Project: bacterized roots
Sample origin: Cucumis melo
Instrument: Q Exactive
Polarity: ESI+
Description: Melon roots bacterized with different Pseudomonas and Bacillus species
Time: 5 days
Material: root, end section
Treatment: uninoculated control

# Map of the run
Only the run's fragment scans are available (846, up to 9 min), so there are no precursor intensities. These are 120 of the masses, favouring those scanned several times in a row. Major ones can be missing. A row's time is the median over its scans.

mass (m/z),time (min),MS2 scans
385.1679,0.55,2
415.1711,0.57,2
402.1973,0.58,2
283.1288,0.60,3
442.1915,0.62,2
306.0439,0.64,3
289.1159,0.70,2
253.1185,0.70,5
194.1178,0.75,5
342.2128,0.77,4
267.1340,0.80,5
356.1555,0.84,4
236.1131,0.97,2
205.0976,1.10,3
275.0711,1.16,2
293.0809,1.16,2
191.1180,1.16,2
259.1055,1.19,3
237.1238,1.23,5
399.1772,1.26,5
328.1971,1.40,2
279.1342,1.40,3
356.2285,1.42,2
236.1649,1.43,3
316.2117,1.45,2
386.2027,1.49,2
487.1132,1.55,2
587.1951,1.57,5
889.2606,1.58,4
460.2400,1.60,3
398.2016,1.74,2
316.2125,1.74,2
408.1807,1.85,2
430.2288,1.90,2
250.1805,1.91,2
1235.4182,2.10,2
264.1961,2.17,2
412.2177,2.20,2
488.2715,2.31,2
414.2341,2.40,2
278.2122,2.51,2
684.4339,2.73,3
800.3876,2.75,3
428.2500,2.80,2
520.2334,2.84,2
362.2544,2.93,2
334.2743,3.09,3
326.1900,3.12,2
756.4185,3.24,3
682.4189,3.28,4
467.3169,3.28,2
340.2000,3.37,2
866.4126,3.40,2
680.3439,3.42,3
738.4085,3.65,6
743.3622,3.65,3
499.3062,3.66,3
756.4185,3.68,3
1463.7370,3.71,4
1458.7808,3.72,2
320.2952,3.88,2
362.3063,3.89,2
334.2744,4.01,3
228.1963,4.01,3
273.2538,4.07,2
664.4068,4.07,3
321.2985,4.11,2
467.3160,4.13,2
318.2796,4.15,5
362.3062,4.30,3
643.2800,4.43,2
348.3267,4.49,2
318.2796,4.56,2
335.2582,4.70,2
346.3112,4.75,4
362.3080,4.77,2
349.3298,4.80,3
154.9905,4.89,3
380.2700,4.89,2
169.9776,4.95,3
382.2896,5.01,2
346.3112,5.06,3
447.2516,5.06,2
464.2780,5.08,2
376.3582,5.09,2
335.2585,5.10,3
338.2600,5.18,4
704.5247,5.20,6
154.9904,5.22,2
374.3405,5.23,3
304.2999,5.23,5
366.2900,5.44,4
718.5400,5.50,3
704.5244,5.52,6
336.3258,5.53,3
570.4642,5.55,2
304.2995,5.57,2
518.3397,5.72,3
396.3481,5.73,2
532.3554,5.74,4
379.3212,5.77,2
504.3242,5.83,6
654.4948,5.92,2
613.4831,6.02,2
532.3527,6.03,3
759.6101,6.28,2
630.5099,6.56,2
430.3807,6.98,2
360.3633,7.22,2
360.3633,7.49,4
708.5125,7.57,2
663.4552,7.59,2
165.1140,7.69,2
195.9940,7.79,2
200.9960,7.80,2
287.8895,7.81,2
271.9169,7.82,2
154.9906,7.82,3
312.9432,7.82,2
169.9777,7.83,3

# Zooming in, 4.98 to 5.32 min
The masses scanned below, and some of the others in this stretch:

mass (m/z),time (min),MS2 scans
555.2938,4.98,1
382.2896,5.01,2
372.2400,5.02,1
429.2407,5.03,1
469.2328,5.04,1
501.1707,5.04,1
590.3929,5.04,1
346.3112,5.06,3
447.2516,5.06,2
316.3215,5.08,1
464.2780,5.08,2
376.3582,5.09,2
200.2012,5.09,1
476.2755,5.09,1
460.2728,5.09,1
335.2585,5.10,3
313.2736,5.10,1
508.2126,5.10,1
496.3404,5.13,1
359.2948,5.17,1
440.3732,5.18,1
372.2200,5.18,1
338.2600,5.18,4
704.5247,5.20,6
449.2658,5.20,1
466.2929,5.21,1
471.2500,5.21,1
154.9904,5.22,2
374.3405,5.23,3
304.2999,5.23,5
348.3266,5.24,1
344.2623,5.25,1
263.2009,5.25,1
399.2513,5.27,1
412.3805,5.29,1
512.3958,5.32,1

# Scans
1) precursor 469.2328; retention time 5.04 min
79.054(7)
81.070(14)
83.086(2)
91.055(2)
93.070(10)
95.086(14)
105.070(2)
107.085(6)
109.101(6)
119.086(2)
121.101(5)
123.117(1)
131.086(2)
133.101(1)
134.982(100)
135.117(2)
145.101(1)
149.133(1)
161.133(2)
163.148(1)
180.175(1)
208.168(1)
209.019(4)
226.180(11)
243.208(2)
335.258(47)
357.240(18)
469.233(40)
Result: C22H39NaO7P+; most likely C22H39O7P as [M+Na]+. No structure assigned. Confidence 0.98.
Peak formulas, by exact mass: 469.233 precursor; 335.258 C21H35O3+; 209.019 C4H11NaO6P+; 134.982 CH5NaO4P+; 121.101 C9H13+; 109.101 C8H13+; 107.085 C8H11+; 95.086 C7H11+; 93.070 C7H9+; 81.070 C6H9+; 79.054 C6H7+

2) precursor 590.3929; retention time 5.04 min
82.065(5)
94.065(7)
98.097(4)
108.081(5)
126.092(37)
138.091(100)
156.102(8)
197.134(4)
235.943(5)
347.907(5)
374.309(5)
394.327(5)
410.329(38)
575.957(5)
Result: Mass differences fit C6H12O6 to 410.329. Fragments with one fitting formula: 156.102 C8H14NO2+, 138.091 C8H12NO+, 126.092 C7H12NO+, 94.065 C6H8N+. No confident formula. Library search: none.

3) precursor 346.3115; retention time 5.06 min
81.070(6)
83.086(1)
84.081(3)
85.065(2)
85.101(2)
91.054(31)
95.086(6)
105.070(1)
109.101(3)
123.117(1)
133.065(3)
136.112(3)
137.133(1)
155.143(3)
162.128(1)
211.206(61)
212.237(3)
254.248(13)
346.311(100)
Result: C23H40NO+; most likely C23H40NO as [M]+. No structure assigned. Confidence 0.96. Likely class: Benzene and substituted derivatives.
Peak formulas, by exact mass: 346.311 precursor; 254.248 C16H32NO+; 212.237 C14H30N+; 211.206 C14H27O+; 155.143 C10H19O+; 136.112 C9H14N+; 133.065 C9H9O+; 109.101 C8H13+; 95.086 C7H11+; 91.054 C7H7+; 84.081 C5H10N+; 81.070 C6H9+
Possible structures for C23H40NO [M]+ (probability): CCCCCCCCCCC(=O)CCC[N+](C)(C)Cc1ccccc1 (in silico) 17%; other 83%

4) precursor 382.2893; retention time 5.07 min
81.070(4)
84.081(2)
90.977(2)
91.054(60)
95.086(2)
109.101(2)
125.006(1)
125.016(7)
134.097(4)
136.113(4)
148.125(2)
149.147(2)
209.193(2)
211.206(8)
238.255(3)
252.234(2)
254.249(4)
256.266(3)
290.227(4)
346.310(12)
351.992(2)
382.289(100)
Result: Fragments with one fitting formula: 136.113 C9H14N+, 134.097 C9H12N+, 91.054 C7H7+, 81.070 C6H9+. Often a marker: 91.054 (benzyl or tropylium); isomers are possible. No confident formula. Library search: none.

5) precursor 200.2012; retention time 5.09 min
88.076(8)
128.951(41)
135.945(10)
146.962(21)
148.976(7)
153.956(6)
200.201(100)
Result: Ion formula C12H26NO+; adduct and structure open.

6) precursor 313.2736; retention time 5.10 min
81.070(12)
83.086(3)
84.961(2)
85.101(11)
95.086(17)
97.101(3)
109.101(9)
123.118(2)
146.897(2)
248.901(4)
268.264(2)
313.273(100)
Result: Ion formula C19H37O3+; adduct and structure open. Confidence 1.00. Likely class: Glycerolipids.
Peak formulas, by exact mass: 313.273 precursor; 123.118 C9H15+; 109.101 C8H13+; 97.101 C7H13+; 95.086 C7H11+; 85.101 C6H13+; 83.086 C6H11+; 81.070 C6H9+

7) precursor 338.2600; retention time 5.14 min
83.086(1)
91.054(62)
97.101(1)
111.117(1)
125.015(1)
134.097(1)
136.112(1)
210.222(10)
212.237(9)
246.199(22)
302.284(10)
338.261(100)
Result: Ion formula C21H37ClN+; adduct and structure open. Confidence 1.00. Likely class: Benzene and substituted derivatives.
Peak formulas, by exact mass: 338.261 precursor; 302.284 C21H36N+; 246.199 C14H29ClN+; 212.237 C14H30N+; 210.222 C14H28N+; 91.054 C7H7+

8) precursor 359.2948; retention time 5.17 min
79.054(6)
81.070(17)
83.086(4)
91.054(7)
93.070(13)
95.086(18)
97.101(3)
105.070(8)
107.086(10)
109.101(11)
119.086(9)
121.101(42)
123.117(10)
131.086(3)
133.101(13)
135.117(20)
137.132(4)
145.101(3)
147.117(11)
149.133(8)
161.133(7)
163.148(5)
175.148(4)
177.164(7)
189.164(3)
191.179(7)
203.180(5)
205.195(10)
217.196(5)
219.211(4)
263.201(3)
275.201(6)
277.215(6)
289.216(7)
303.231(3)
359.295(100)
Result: Ion formula C24H39O2+; adduct and structure open. Confidence 1.00. Likely class: Steroids and steroid derivatives.
Peak formulas, by exact mass: 359.295 precursor; 289.216 C19H29O2+; 277.215 C18H29O2+; 275.201 C18H27O2+; 263.201 C17H27O2+; 219.211 C16H27+; 217.196 C16H25+; 205.195 C15H25+; 203.180 C15H23+; 191.179 C14H23+; 189.164 C14H21+; 177.164 C13H21+; 175.148 C13H19+; 163.148 C12H19+; 161.133 C12H17+; 149.133 C11H17+; 147.117 C11H15+; 145.101 C11H13+; 137.132 C10H17+; 135.117 C10H15+; 133.101 C10H13+; 131.086 C10H11+; 123.117 C9H15+; 121.101 C9H13+; 119.086 C9H11+; 109.101 C8H13+; 107.086 C8H11+; 105.070 C8H9+; 97.101 C7H13+; 95.086 C7H11+; 93.070 C7H9+; 91.054 C7H7+; 83.086 C6H11+; 81.070 C6H9+; 79.054 C6H7+

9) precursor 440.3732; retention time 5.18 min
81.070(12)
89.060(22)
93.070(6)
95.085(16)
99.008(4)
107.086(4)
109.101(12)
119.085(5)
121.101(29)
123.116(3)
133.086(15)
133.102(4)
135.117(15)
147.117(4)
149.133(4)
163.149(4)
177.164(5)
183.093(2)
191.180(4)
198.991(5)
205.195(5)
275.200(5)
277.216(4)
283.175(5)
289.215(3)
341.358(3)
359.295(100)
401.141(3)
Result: Fragments with one fitting formula: 135.117 C10H15+, 133.086 C6H13O3+, 121.101 C9H13+, 119.085 C9H11+, 109.101 C8H13+, 95.085 C7H11+, 93.070 C7H9+, 89.060 C4H9O2+, 81.070 C6H9+. Often a marker: 89.060 (polyethylene glycol unit); isomers are possible. No confident formula. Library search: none.

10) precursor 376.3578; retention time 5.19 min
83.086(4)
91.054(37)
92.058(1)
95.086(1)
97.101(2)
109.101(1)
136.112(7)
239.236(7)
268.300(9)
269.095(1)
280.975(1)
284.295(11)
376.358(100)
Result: C25H46NO+; most likely C25H46NO as [M]+. No structure assigned. Confidence 0.76. Likely class: Benzene and substituted derivatives.
Peak formulas, by exact mass: 376.358 precursor; 284.295 C18H38NO+; 268.300 C18H38N+; 239.236 C16H31O+; 136.112 C9H14N+; 97.101 C7H13+; 91.054 C7H7+; 83.086 C6H11+
Possible structures for C25H46NO [M]+ (probability): CCCCCCCCCCCCCCCC(O)[N+](C)(C)Cc1ccccc1 (in silico) 9%; CCCCCCCCCCCCC(O)CCC[N+](C)(C)Cc1ccccc1 (in silico) 5%; benzyl-(2-hydroxyhexadecan-3-yl)-dimethylazanium, CCCCCCCCCCCCCC(C(C)O)[N+](C)(C)Cc1ccccc1 4%; benzyl-(2-hydroxyhexadecyl)-dimethylazanium, CCCCCCCCCCCCCCC(O)C[N+](C)(C)Cc1ccccc1 3%; other 79%

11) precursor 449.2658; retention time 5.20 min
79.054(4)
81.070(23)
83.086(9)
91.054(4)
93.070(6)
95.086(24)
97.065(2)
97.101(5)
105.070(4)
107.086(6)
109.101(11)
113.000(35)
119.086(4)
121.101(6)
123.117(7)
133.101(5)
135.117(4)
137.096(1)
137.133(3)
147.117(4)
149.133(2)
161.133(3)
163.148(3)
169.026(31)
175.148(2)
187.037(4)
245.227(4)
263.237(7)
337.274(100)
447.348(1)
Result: C22H42O7P+; most likely C22H41O7P as [M+H]+. No structure assigned. Confidence 0.97. Likely class: Glycerophospholipids.
Peak formulas, by exact mass: 337.274 C21H37O3+; 263.237 C18H31O+; 187.037 C4H12O6P+; 169.026 C4H10O5P+; 147.117 C11H15+; 133.101 C10H13+; 123.117 C9H15+; 121.101 C9H13+; 113.000 CH6O4P+; 109.101 C8H13+; 107.086 C8H11+; 97.101 C7H13+; 95.086 C7H11+; 93.070 C7H9+; 83.086 C6H11+; 81.070 C6H9+; 79.054 C6H7+
Possible structures for C22H41O7P [M+H]+ (probability): CCCCCC=CCC=CCCCCCCCC(=O)OCC(O)COP(=O)(O)OC 44%; CCCCCC=CCC=CCCCCCCCC(=O)OC(CO)COP(=O)(O)OC (in silico) 5%; other 51%

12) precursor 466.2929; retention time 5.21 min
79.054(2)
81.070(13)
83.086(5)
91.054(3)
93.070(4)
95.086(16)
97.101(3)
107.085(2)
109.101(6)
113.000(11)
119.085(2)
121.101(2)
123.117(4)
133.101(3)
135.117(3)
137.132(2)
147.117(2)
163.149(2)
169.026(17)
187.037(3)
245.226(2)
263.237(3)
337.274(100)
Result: Comes out with scan 11, and together they fit one molecule, C22H41O7P, as [M+H]+ there and [M+NH4]+ here. That would make the ion C22H45NO7P+.
Peak formulas, by exact mass: 337.274 C21H37O3+; 169.026 C4H10O5P+; 113.000 CH6O4P+; 109.101 C8H13+; 95.086 C7H11+; 83.086 C6H11+; 81.070 C6H9+

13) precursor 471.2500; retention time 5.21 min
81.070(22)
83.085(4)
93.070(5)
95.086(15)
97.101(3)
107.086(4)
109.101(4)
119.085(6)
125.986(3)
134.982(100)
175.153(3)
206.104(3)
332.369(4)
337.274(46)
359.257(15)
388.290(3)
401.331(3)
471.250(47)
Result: C22H41NaO7P+; most likely C22H41O7P as [M+Na]+. No structure assigned. Confidence 0.92. Likely class: Glycerophospholipids.
Peak formulas, by exact mass: 471.250 precursor; 359.257 C21H36NaO3+; 337.274 C21H37O3+; 134.982 CH5NaO4P+; 119.085 C9H11+; 95.086 C7H11+; 93.070 C7H9+; 81.070 C6H9+
Possible structures for C22H41O7P [M+Na]+ (probability): CCCCCC=CCC=CCCCCCCCC(=O)OCC(O)COP(=O)(O)OC 43%; CCCCCC=CCC=CCCCCCCCC(=O)OC(CO)COP(=O)(O)OC (in silico) 6%; other 51%

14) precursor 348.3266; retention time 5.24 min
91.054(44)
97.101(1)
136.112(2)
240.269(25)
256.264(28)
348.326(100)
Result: Ion formula C23H42NO+; adduct and structure open. Confidence 1.00. Likely class: Benzene and substituted derivatives.
Peak formulas, by exact mass: 348.326 precursor; 256.264 C16H34NO+; 240.269 C16H34N+; 136.112 C9H14N+; 91.054 C7H7+

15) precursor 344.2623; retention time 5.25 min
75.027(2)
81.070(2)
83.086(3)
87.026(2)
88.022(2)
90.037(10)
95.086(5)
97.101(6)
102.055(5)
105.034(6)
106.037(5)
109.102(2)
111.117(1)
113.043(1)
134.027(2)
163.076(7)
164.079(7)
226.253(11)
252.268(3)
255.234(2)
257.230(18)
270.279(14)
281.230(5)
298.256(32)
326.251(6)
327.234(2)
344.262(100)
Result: C19H38NO2S+; most likely C19H37NO2S as [M+H]+. No structure assigned. Confidence 0.83. Likely class: Carboxylic acids and derivatives.
Peak formulas, by exact mass: 344.262 precursor; 326.251 C19H36NOS+; 298.256 C18H36NS+; 281.230 C18H33S+; 270.279 C17H36NO+; 257.230 C16H33S+; 252.268 C17H34N+; 226.253 C15H32N+; 134.027 C4H8NO2S+; 111.117 C8H15+; 109.102 C8H13+; 105.034 C7H5O+; 102.055 C4H8NO2+; 97.101 C7H13+; 95.086 C7H11+; 90.037 C3H8NS+; 88.022 C3H6NS+; 87.026 C4H7S+; 83.086 C6H11+; 81.070 C6H9+; 75.027 C3H7S+
Possible structures for C19H37NO2S [M+H]+ (probability): CCCCCCCCCCCCC=CCNC(CCS)C(=O)O (in silico) 5%; CCCCCCCCCCCCCCC1NC(C(=O)O)CCS1 (in silico) 5%; other 90%

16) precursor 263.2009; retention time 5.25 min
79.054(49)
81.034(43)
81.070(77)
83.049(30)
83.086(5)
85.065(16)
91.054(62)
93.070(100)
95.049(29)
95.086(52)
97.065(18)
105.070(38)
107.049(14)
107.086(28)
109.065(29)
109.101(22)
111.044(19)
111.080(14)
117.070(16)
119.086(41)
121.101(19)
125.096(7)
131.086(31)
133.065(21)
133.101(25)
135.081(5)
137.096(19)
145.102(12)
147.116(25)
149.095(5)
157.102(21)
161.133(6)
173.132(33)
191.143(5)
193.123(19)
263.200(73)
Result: Ion formula C17H27O2+; adduct and structure open. Confidence 1.00.
Peak formulas, by exact mass: 263.200 precursor; 193.123 C12H17O2+; 191.143 C13H19O+; 173.132 C13H17+; 161.133 C12H17+; 149.095 C10H13O+; 147.116 C11H15+; 145.102 C11H13+; 137.096 C9H13O+; 135.081 C9H11O+; 133.101 C10H13+; 133.065 C9H9O+; 131.086 C10H11+; 125.096 C8H13O+; 121.101 C9H13+; 119.086 C9H11+; 117.070 C9H9+; 111.080 C7H11O+; 111.044 C6H7O2+; 109.101 C8H13+; 109.065 C7H9O+; 107.086 C8H11+; 107.049 C7H7O+; 105.070 C8H9+; 97.065 C6H9O+; 95.086 C7H11+; 95.049 C6H7O+; 93.070 C7H9+; 91.054 C7H7+; 85.065 C5H9O+; 83.086 C6H11+; 83.049 C5H7O+; 81.070 C6H9+; 81.034 C5H5O+; 79.054 C6H7+

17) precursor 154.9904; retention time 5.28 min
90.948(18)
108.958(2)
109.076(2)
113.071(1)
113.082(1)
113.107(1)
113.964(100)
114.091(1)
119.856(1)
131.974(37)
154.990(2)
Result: Likely inorganic or metal-containing ion. Confidence 0.80.

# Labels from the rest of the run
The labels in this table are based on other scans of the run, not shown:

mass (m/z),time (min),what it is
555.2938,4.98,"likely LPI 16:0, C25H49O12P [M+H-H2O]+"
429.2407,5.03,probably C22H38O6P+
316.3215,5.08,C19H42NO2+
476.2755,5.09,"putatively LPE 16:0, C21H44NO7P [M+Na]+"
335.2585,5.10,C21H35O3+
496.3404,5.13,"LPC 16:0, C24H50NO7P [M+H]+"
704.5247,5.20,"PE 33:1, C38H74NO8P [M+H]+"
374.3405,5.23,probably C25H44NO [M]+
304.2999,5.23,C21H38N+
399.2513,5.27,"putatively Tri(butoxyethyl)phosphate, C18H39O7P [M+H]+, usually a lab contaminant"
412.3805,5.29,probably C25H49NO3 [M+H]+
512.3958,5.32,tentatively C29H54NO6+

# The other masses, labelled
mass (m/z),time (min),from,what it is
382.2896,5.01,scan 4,unknown
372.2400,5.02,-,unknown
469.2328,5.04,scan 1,probably C22H39O7P [M+Na]+
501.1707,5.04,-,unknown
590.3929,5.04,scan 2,unknown
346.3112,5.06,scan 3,probably C23H40NO [M]+
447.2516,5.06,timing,probably [M+H]+ of the molecule that gives 469.2328 (C22H39O7P)
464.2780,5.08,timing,probably [M+NH4]+ of the molecule that gives 469.2328 (C22H39O7P)
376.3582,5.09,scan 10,probably C25H46NO [M]+
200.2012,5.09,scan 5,probably C12H26NO+
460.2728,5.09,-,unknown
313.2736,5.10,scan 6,C19H37O3+
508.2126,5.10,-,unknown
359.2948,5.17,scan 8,C24H39O2+
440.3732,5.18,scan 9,unknown
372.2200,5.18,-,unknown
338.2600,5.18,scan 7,C21H37ClN+
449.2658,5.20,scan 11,probably C22H41O7P [M+H]+
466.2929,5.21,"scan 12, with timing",probably [M+NH4]+ of the molecule that gives 449.2658 (C22H41O7P)
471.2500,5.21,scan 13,probably C22H41O7P [M+Na]+
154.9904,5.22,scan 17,probably an inorganic or metal-containing ion
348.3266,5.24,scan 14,C23H42NO+
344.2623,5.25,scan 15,probably C19H37NO2S [M+H]+
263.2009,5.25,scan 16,C17H27O2+

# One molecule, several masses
- At 5.04 min, 3 masses probably come from one molecule, C22H39O7P: 469.2328 [M+Na]+, 447.2516 [M+H]+ and 464.2780 [M+NH4]+.
- At 5.20 min, 2 masses probably come from one molecule, C22H41O7P: 449.2658 [M+H]+ and 466.2929 [M+NH4]+.